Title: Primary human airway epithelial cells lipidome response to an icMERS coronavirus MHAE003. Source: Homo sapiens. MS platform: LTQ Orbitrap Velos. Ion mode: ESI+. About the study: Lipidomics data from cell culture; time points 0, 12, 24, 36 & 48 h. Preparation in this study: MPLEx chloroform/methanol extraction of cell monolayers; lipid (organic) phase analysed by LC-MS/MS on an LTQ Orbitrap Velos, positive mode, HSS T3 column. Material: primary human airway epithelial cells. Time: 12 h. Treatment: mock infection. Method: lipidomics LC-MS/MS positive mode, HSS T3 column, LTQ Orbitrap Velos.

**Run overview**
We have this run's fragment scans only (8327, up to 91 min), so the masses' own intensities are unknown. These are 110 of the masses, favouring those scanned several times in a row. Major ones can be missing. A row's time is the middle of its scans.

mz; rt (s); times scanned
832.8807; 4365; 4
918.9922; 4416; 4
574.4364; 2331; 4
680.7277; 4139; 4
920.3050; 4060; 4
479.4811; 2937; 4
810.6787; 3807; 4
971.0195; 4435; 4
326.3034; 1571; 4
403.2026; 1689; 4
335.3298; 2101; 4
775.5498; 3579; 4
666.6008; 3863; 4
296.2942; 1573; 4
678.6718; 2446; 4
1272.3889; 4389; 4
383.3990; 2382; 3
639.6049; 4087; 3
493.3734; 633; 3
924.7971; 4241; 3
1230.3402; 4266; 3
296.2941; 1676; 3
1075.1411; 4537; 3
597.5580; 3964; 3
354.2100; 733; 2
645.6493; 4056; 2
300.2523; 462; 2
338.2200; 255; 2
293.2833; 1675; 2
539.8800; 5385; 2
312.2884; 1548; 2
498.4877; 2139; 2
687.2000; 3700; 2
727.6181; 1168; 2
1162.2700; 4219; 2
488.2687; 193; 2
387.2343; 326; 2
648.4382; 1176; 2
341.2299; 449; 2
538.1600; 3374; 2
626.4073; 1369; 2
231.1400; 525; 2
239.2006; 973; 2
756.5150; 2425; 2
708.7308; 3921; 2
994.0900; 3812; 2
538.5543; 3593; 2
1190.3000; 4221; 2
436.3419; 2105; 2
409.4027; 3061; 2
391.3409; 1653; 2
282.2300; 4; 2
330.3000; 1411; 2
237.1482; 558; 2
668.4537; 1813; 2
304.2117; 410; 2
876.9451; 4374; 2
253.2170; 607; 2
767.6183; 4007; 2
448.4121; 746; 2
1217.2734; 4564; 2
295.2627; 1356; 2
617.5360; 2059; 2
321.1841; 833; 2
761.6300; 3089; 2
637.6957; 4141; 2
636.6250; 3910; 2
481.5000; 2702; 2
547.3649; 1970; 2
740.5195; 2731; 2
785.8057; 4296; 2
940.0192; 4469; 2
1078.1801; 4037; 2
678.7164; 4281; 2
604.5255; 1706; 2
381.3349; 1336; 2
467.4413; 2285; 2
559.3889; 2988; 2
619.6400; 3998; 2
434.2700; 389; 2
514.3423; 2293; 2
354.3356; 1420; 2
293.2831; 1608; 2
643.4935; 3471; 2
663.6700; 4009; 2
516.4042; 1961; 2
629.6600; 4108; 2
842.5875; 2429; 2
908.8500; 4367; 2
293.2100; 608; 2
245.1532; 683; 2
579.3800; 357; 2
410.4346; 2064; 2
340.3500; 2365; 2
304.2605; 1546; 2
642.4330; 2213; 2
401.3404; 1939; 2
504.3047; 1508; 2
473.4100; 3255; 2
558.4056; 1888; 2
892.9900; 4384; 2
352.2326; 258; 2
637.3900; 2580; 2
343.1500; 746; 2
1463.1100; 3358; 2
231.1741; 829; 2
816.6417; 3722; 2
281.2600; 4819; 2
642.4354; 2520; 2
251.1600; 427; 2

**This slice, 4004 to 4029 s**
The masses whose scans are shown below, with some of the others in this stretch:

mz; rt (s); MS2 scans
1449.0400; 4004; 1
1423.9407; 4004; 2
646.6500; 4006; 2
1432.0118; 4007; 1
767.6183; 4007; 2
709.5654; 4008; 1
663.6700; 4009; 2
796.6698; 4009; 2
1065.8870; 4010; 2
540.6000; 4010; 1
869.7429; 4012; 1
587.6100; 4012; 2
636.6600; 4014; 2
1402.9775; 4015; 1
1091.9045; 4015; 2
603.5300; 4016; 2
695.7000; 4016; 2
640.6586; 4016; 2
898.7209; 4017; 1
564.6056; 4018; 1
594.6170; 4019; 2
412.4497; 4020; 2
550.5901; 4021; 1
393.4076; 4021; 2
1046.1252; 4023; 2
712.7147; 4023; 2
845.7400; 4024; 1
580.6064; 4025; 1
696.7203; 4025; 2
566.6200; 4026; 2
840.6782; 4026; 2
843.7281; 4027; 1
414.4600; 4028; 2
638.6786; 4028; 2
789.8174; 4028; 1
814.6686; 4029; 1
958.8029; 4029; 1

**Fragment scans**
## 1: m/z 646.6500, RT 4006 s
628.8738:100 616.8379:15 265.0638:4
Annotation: Reads as inorganic or metal-containing ion.

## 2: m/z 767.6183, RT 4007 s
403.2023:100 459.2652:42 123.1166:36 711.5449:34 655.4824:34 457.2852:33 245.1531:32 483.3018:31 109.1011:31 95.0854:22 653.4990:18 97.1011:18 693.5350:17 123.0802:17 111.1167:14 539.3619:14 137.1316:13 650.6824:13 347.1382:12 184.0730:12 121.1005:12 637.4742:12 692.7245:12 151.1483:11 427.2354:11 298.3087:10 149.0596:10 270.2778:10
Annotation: By mass alone: 123.1166 C9H15+, 111.1167 C8H15+, 109.1011 C8H13+, 97.1011 C7H13+, 95.0854 C7H11+.

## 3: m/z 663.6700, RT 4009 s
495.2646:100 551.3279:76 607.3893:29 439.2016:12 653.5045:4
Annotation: Reads as inorganic or metal-containing ion. A better scan would help confirm this.

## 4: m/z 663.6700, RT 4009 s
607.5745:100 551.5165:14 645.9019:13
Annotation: Reads as inorganic or metal-containing ion.

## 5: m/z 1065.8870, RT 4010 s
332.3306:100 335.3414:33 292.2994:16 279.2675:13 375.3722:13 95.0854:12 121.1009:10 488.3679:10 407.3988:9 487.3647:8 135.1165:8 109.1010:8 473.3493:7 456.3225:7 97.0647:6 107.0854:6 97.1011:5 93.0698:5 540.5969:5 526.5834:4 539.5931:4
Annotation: By mass alone: 135.1165 C10H15+, 121.1009 C9H13+, 109.1010 C8H13+, 107.0854 C8H11+, 95.0854 C7H11+.

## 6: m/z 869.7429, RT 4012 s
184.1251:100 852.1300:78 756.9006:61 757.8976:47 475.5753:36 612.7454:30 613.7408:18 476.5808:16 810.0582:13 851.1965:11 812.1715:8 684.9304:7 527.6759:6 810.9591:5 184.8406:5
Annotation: Best ion formula, uncertain: C51H102N2O6P+. A better scan would help confirm this. Some main peaks are unassigned, so the spectrum may be mixed.

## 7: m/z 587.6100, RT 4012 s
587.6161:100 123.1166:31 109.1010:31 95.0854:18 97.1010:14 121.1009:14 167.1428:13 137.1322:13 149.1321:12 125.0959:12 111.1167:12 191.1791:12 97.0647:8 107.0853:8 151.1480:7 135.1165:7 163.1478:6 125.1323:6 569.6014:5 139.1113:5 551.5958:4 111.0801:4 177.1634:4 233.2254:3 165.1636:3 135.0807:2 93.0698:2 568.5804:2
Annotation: Losses from the precursor: H2O to 569.6014. By mass alone: 123.1166 C9H15+, 121.1009 C9H13+, 109.1010 C8H13+, 97.1010 C7H13+, 95.0854 C7H11+. Candidate ion formulas, none certain: C41H79O+, score 0.77.

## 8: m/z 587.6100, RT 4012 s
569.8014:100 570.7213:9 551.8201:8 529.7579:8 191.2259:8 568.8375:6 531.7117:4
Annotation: Reads as inorganic or metal-containing ion.

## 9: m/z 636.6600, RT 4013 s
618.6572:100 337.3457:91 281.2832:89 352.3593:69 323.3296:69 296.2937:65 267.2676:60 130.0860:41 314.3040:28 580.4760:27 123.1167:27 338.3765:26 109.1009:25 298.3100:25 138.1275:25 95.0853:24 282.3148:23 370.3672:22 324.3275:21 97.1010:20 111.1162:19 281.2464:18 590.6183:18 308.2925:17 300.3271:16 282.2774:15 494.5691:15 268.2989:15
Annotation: Losses from the precursor: C2H6O to 590.6183. Best ion formula, uncertain: C42H86NO2+. A better scan would help confirm this.

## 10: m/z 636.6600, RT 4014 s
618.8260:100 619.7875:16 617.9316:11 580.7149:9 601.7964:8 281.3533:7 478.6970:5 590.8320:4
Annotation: Reads as inorganic or metal-containing ion.

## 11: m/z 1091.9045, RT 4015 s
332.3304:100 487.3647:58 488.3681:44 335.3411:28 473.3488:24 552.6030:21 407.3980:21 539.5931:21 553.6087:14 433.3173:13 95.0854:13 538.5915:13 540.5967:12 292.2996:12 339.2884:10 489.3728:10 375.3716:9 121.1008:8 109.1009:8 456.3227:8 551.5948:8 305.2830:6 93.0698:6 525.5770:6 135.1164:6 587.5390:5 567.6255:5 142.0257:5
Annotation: By mass alone: 135.1164 C10H15+, 121.1008 C9H13+, 109.1009 C8H13+, 95.0854 C7H11+, 93.0698 C7H9+.

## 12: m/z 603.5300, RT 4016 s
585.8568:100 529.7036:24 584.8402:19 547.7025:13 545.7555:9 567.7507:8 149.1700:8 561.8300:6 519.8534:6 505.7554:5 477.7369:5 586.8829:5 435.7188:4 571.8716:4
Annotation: Reads as inorganic or metal-containing ion.

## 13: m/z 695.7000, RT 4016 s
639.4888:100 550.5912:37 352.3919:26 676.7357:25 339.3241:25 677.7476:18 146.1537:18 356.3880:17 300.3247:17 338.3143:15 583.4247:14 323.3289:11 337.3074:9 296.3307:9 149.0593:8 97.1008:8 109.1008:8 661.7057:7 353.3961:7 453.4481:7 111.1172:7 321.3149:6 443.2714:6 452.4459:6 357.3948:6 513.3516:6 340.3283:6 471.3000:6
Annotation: By mass alone: 146.1537 C8H20NO+, 111.1172 C8H15+, 109.1008 C8H13+, 97.1008 C7H13+.

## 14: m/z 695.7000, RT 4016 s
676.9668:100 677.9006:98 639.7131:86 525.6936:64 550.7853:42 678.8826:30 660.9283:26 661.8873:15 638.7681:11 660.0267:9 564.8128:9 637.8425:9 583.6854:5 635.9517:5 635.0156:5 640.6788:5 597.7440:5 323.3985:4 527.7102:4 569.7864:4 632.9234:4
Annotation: Reads as inorganic or metal-containing ion.

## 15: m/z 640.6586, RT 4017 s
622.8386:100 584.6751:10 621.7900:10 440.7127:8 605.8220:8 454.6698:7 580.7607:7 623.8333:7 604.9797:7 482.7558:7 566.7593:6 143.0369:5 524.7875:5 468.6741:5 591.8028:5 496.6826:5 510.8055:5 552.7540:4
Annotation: Reads as inorganic or metal-containing ion.

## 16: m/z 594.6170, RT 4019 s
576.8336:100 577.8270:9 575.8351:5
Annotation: Best ion formula, uncertain: C39H80NO2+.

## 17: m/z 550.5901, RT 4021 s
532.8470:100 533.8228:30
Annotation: Best ion formula, uncertain: C37H76NO+. A better scan would help confirm this.

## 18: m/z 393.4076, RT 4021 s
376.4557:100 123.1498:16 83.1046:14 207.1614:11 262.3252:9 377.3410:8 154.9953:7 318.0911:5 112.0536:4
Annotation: Ion formula C27H53O+; adduct and structure open. A better scan would help confirm this. Some main peaks are unassigned, so the spectrum may be mixed.

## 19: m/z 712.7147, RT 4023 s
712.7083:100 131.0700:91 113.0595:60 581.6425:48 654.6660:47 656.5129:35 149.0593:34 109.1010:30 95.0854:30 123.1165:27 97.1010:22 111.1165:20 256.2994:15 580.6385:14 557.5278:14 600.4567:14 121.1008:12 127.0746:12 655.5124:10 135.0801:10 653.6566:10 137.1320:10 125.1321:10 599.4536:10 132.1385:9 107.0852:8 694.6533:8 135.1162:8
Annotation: By mass alone: 123.1165 C9H15+, 111.1165 C8H15+, 109.1010 C8H13+, 97.1010 C7H13+, 95.0854 C7H11+.

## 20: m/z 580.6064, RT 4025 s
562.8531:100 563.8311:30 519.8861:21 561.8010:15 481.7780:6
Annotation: Reads as inorganic or metal-containing ion.

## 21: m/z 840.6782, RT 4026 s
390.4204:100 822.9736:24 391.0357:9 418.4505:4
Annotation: Ion formula C49H95NO7P+; adduct and structure open. Class: Glycerophospholipids. A better scan would help confirm this.

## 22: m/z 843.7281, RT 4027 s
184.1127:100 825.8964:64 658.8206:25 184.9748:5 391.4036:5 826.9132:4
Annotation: [M+H]+ of SM 44:1;O2, C49H99N2O6P. A better scan would help confirm this.

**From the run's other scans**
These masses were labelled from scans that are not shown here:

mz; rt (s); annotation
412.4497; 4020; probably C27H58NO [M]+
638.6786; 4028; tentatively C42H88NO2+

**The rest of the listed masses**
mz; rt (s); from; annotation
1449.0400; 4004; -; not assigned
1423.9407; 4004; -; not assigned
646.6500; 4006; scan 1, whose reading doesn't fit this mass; not assigned
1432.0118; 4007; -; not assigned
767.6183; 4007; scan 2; not assigned
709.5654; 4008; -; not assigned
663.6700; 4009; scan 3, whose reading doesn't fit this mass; not assigned
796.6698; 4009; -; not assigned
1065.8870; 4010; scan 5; not assigned
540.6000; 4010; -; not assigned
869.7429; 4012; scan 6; tentatively C51H102N2O6P+ (the spectrum may be mixed)
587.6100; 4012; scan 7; not assigned
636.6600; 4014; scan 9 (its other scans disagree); tentatively C42H86NO2+
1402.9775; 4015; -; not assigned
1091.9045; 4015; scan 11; not assigned
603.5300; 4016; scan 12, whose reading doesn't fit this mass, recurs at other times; not assigned (perhaps background, or a peak's tail)
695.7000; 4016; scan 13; not assigned
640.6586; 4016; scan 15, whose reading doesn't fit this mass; not assigned
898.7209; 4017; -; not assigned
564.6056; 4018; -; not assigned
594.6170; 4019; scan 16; tentatively C39H80NO2+
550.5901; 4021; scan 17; tentatively C37H76NO+
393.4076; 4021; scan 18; probably C27H53O+ (the spectrum may be mixed)
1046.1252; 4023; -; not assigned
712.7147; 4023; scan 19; not assigned
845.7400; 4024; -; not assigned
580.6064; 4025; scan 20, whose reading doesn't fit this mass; not assigned
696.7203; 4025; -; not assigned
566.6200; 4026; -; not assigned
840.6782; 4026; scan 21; probably C49H95NO7P+
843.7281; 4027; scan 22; likely SM 44:1;O2, C49H99N2O6P [M+H]+
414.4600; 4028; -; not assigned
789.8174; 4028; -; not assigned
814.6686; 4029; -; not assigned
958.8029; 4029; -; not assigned